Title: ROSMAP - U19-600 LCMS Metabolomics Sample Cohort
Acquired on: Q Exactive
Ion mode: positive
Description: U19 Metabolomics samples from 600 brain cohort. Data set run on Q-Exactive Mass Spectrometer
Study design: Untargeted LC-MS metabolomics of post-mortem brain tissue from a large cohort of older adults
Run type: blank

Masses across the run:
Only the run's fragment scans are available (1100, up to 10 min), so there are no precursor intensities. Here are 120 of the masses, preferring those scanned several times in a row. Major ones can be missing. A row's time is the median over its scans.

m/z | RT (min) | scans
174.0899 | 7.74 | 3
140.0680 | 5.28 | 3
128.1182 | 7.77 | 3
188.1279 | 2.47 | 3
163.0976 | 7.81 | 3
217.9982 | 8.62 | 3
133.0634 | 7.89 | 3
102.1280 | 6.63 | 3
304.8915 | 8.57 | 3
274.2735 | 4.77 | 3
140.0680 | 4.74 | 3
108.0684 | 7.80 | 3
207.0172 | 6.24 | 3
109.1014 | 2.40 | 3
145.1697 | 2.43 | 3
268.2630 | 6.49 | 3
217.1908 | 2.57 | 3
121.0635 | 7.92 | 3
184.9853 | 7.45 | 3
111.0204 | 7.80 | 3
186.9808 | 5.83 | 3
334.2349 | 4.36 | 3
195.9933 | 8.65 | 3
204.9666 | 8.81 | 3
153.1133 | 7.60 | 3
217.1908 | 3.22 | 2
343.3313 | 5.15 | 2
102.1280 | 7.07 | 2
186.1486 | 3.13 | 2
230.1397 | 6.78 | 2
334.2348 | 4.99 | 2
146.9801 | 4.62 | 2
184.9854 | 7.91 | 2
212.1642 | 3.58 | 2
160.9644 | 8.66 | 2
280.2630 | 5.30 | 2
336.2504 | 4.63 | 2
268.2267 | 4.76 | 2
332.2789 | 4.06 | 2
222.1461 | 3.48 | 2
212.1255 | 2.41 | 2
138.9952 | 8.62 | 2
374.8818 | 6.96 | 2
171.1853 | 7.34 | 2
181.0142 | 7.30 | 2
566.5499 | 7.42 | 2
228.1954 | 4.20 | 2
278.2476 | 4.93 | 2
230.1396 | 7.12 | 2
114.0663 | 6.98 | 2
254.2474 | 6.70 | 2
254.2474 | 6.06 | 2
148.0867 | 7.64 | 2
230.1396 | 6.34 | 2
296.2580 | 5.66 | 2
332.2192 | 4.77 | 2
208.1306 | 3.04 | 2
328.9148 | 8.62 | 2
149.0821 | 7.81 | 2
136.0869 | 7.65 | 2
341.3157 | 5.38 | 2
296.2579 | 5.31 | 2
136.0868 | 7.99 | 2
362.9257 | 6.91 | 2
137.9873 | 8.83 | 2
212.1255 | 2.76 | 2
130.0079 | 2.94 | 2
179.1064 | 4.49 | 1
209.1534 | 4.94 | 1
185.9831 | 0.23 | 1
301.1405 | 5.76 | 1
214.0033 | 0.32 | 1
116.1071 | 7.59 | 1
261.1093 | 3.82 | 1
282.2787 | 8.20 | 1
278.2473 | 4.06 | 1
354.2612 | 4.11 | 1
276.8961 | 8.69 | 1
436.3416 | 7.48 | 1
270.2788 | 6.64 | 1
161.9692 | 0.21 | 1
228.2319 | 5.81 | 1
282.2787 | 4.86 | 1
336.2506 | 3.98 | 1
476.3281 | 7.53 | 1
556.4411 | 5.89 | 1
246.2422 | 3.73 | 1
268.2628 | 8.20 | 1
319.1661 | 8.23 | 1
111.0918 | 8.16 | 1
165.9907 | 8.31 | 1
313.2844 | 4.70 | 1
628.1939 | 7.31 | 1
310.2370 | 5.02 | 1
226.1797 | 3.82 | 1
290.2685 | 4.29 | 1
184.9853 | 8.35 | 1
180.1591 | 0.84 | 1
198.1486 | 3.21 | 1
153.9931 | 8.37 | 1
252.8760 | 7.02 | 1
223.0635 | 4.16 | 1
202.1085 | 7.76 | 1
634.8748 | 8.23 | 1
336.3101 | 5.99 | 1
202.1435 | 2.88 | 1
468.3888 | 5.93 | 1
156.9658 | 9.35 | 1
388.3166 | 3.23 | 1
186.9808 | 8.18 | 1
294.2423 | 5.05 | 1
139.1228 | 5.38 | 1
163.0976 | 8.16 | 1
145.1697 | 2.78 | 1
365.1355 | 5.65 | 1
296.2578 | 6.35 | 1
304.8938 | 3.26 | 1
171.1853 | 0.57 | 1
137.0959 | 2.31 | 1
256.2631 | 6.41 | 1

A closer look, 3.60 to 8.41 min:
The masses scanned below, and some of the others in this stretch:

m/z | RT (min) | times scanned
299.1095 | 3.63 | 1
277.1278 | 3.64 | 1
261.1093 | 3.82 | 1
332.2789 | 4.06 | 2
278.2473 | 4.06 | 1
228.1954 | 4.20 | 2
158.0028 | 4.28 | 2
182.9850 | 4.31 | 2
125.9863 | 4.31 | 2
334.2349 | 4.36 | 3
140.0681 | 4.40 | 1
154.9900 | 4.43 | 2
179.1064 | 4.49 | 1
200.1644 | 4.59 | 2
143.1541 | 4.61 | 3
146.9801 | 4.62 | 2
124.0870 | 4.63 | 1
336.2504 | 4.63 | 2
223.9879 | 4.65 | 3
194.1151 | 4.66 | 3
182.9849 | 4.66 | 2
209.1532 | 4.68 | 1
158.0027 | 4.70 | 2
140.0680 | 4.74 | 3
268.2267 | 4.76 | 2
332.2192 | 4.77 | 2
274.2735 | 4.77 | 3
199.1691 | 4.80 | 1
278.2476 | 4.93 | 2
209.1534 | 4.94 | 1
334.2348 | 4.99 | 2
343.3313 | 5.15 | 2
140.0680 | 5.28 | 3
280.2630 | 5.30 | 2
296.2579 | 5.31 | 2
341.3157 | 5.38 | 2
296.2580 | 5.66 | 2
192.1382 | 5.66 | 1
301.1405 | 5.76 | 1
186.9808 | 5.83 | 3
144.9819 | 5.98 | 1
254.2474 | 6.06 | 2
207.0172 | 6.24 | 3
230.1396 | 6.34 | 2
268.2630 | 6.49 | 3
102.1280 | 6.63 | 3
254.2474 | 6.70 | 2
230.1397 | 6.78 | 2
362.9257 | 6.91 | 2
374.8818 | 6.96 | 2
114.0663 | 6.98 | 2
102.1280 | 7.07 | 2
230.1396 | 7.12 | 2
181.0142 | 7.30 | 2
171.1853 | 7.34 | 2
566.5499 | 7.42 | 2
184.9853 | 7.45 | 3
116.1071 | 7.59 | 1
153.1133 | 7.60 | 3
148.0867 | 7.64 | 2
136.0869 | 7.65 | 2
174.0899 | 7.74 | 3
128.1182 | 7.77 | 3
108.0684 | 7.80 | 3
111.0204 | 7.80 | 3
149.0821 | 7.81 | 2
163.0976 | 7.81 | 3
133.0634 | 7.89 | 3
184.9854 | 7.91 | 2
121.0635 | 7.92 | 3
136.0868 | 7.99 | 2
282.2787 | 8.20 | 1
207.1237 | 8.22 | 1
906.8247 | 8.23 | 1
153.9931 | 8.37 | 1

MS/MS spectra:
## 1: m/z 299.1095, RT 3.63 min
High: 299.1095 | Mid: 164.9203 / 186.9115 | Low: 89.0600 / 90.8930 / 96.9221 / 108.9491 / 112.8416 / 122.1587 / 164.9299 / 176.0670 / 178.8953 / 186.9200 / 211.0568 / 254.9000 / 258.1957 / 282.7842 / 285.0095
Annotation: Best ion formula, uncertain: C12H20NaO7+. This scan alone may not settle the call.

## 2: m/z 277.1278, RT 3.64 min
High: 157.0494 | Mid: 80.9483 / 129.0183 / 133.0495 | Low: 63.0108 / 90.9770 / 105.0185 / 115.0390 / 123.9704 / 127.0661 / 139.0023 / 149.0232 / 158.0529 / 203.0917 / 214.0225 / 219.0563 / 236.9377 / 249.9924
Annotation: Likely Triethyl citrate, CCOC(=O)CC(O)(CC(=O)OCC)C(=O)OCC (C12H20O7, [M+H]+). Estimated probability 0.84. Likely class: Carboxylic acids and derivatives.
Assigned peaks: m/z 105.0185 C3H5O4+; m/z 129.0183 C5H5O4+; m/z 133.0495 C5H9O4+; m/z 149.0232 C8H5O3+; m/z 157.0494 C7H9O4+; m/z 203.0917 C9H15O5+
Possible structures for C12H20O7 [M+H]+ (probability): Triethyl citrate, CCOC(=O)CC(O)(CC(=O)OCC)C(=O)OCC: 0.84; other: 0.16

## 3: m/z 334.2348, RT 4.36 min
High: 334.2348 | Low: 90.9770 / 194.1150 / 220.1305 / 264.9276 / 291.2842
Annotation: Best ion formula, uncertain: C18H33NNaO3+. This scan alone may not settle the call. Estimated probability 0.71.
Assigned peaks: m/z 194.1150 C9H17NNaO2+; m/z 220.1305 C11H19NNaO2+; m/z 334.2348 precursor

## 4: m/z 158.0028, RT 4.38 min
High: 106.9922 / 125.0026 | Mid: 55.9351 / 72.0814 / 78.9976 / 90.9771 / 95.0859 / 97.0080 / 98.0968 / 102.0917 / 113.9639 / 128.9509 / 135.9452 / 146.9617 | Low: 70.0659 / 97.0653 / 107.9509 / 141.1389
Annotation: No formula scored well. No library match.

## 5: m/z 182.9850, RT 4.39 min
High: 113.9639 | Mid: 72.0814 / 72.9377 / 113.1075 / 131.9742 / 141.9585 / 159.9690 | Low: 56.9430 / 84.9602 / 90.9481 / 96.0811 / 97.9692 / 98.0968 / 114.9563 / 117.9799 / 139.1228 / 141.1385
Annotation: Reads as inorganic or metal-containing ion. Estimated probability 0.80.

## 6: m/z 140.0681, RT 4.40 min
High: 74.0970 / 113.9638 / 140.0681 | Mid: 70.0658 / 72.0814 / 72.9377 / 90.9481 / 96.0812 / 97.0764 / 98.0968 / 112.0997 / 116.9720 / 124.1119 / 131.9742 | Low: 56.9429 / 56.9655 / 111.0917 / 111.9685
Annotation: Low-mass fragments fit 72.0814 C4H10N+, 70.0658 C4H8N+. No formula scored well. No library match.

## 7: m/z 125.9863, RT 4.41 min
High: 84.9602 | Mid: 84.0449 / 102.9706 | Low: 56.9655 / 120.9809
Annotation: Reads as calcium adduct ion (CaC3H4NO2+). Estimated probability 0.65.

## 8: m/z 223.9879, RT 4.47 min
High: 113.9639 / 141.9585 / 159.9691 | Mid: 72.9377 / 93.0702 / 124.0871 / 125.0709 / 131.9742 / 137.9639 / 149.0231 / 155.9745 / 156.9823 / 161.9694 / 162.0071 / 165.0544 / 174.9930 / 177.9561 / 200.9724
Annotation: Reads as inorganic or metal-containing ion. Estimated probability 0.80.

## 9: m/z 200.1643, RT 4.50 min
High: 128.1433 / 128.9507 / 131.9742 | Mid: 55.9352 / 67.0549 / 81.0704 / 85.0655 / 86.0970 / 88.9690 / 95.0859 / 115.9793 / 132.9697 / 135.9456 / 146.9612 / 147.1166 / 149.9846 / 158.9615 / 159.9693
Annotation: Best ion formula, uncertain: C11H22NO2+. Some main peaks are unassigned, so the spectrum may be mixed.

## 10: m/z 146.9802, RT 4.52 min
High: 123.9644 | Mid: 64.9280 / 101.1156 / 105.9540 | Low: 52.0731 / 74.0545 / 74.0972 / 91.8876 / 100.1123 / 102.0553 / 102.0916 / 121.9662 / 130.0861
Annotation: Reads as inorganic or metal-containing ion. Estimated probability 0.80.

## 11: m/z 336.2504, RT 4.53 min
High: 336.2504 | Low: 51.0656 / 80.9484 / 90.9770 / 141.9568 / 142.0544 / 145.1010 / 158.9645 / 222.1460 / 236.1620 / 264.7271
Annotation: Best ion formula, uncertain: C18H35NNaO3+. This scan alone may not settle the call.

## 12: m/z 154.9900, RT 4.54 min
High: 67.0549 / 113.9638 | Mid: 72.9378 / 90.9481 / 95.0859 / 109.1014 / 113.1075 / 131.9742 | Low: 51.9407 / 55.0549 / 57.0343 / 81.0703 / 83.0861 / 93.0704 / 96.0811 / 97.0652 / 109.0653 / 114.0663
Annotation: Reads as iron adduct ion (FeC4H7N2O+). Estimated probability 0.94.

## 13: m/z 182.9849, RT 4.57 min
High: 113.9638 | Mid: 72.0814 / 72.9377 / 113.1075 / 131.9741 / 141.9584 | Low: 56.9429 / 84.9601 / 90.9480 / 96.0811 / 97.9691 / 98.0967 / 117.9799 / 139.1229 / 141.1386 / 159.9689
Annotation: Reads as inorganic or metal-containing ion. Estimated probability 0.80.

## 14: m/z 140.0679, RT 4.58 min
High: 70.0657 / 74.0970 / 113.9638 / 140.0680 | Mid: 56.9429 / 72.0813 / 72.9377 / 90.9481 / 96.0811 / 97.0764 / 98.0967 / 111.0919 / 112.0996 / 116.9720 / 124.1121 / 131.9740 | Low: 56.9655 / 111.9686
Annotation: Low-mass fragments fit 72.0813 C4H10N+, 70.0657 C4H8N+. No formula scored well. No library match.

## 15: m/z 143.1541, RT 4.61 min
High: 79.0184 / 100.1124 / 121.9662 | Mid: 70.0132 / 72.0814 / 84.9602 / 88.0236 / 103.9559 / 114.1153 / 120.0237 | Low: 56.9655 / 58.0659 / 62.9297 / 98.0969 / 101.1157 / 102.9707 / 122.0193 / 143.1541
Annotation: Likely formula C8H18N2 ([M+H]+, ion C8H19N2+). Some main peaks are unassigned, so the spectrum may be mixed.

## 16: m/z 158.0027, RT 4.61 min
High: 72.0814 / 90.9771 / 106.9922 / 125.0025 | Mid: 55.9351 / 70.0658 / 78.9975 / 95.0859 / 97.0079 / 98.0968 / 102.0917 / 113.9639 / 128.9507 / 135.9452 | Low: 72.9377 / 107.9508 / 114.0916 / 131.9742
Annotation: No formula scored well. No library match.

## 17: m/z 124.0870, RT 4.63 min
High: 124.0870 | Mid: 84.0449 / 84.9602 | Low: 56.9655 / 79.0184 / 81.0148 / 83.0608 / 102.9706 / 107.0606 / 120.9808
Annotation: The ion is C6H10N3+. This scan alone may not settle the call.

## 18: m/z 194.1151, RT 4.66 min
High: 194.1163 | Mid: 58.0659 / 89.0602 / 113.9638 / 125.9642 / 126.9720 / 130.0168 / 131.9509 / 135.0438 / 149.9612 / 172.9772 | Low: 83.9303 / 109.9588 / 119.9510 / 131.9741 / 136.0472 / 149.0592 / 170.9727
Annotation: Reads as inorganic or metal-containing ion. This scan alone may not settle the call. Estimated probability 0.75.

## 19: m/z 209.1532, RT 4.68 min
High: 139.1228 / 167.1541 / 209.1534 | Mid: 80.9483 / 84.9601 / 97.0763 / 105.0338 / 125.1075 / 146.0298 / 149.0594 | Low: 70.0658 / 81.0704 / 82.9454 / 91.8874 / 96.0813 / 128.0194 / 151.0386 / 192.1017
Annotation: Low-mass fragments fit 167.1541 C10H19N2+, 139.1228 C8H15N2+, 81.0704 C6H9+. No formula scored well. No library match.

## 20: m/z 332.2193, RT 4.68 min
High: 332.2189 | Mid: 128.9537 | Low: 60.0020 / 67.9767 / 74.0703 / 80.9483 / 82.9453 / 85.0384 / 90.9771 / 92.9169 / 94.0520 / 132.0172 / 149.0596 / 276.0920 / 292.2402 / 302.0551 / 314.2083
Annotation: Best ion formula, uncertain: C18H31NNaO3+. This scan alone may not settle the call.

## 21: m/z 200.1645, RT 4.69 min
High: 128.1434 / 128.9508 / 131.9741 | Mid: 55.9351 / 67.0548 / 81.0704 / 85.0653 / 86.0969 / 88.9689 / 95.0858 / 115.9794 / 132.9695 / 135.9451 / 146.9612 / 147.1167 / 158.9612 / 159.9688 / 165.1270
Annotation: Best ion formula, uncertain: C11H22NO2+. Some main peaks are unassigned, so the spectrum may be mixed.

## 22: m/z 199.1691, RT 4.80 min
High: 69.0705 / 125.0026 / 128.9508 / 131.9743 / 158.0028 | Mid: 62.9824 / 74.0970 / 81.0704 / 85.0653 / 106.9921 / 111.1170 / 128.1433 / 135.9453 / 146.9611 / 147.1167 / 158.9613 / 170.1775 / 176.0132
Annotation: Likely formula C12H22O2 ([M+H]+, ion C12H23O2+). Some main peaks are unassigned, so the spectrum may be mixed.

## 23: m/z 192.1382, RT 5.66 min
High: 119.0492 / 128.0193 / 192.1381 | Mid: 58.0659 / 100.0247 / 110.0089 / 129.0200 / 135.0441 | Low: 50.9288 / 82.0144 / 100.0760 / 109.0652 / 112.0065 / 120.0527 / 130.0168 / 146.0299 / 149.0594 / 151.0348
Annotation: The ion is C12H18NO+. Some main peaks are unassigned, so the spectrum may be mixed.

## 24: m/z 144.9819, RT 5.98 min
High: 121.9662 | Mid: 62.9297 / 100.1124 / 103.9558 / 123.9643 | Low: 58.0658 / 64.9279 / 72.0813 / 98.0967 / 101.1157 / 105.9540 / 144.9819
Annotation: Reads as inorganic or metal-containing ion. Estimated probability 0.80.

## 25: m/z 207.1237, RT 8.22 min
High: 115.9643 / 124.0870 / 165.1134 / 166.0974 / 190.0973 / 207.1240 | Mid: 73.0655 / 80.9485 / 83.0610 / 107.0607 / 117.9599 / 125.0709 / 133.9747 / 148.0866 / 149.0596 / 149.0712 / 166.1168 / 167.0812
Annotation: Best ion formula, uncertain: C10H15N4O+. Estimated probability 0.63.
Assigned peaks: m/z 73.0655 C4H9O+; m/z 83.0610 C4H7N2+; m/z 107.0607 C6H7N2+; m/z 124.0870 C6H10N3+; m/z 125.0709 C6H9N2O+; m/z 148.0866 C8H10N3+; m/z 149.0596 C7H7N3O+•; m/z 149.0712 C8H9N2O+; m/z 165.1134 C8H13N4+; m/z 166.0974 C8H12N3O+; m/z 190.0973 C10H12N3O+; m/z 207.1240 precursor

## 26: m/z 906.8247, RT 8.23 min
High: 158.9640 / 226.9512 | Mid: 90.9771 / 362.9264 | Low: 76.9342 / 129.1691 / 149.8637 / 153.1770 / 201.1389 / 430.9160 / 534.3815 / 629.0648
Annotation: Reads as salt cluster ion. This scan alone may not settle the call. Estimated probability 0.70.

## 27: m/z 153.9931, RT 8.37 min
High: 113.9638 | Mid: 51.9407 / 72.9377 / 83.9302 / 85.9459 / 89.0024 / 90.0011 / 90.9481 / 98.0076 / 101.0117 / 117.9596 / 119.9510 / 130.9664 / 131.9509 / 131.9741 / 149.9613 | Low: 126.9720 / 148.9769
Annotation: Reads as inorganic or metal-containing ion. Estimated probability 0.80.

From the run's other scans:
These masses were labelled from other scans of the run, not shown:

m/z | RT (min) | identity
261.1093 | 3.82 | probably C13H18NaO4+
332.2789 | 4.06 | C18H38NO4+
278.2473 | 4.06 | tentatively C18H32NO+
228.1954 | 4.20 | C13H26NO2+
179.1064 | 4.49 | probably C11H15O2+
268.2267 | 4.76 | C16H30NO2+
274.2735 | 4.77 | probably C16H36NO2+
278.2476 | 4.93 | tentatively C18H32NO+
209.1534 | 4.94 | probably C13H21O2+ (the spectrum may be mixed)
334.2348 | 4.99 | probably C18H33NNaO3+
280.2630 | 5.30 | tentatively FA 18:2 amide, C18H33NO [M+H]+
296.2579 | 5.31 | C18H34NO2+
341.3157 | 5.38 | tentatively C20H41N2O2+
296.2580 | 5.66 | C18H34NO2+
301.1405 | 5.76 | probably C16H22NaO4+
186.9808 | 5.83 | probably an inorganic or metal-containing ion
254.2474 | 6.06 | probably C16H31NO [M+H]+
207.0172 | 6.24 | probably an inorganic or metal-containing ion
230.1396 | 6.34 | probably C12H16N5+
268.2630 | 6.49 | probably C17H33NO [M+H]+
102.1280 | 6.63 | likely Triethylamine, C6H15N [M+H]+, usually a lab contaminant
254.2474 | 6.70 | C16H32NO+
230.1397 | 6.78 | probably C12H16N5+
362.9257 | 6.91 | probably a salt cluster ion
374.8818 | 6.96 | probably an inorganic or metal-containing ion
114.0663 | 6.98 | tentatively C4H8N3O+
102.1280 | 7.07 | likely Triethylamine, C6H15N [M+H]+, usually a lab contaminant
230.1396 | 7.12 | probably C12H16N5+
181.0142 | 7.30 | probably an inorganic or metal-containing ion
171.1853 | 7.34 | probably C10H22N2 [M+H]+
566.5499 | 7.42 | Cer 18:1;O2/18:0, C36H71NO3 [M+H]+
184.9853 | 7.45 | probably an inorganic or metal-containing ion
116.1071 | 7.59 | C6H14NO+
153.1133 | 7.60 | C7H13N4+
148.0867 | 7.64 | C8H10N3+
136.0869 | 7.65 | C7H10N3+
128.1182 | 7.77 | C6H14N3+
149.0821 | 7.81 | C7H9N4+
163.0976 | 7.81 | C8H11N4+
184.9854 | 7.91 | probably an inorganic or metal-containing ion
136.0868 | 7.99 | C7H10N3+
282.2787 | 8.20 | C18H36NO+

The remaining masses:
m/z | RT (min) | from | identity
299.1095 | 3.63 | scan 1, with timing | probably [M+Na]+ of the molecule that gives 277.1278 (likely Triethyl citrate), usually a lab contaminant
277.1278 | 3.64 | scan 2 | likely Triethyl citrate, C12H20O7 [M+H]+, usually a lab contaminant
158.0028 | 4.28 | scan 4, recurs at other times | not assigned (perhaps background, or a peak's tail)
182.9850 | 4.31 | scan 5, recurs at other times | probably an inorganic or metal-containing ion (perhaps background, or a peak's tail)
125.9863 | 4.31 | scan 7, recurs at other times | probably a calcium adduct ion (perhaps background, or a peak's tail)
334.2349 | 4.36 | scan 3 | tentatively C18H33NNaO3+
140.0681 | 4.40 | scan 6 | not assigned
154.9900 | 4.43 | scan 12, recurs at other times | probably an iron adduct ion (perhaps background, or a peak's tail)
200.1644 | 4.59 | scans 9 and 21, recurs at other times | tentatively C11H22NO2+ (the spectrum may be mixed) (perhaps background, or a peak's tail)
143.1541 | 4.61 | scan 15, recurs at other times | probably C8H18N2 [M+H]+ (the spectrum may be mixed) (perhaps background, or a peak's tail)
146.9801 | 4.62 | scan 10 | probably an inorganic or metal-containing ion
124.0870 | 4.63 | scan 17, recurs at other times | probably C6H10N3+ (perhaps background, or a peak's tail)
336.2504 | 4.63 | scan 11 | tentatively C18H35NNaO3+
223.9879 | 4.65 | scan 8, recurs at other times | probably an inorganic or metal-containing ion (perhaps background, or a peak's tail)
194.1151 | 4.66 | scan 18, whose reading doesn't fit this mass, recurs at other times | not assigned (perhaps background, or a peak's tail)
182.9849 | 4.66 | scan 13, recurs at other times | probably an inorganic or metal-containing ion (perhaps background, or a peak's tail)
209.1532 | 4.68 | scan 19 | not assigned
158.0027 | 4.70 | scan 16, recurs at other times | not assigned (perhaps background, or a peak's tail)
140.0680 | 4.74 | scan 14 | not assigned
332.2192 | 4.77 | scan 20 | tentatively C18H31NNaO3+
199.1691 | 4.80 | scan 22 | probably C12H22O2 [M+H]+ (the spectrum may be mixed)
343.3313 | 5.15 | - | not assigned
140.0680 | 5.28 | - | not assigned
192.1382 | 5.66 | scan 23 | probably C12H18NO+ (the spectrum may be mixed)
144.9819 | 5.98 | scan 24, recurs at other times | probably an inorganic or metal-containing ion (perhaps background, or a peak's tail)
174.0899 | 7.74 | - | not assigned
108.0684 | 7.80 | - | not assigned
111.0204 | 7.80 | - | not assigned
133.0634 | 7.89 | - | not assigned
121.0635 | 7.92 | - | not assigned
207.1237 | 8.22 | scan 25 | tentatively C10H15N4O+
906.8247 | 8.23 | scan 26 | probably a salt cluster ion
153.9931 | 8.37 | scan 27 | probably an inorganic or metal-containing ion

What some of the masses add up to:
- At 3.64 min, 2 masses probably come from one molecule, likely Triethyl citrate (C12H20O7), usually a lab contaminant: 277.1278 [M+H]+ and 299.1095 [M+Na]+.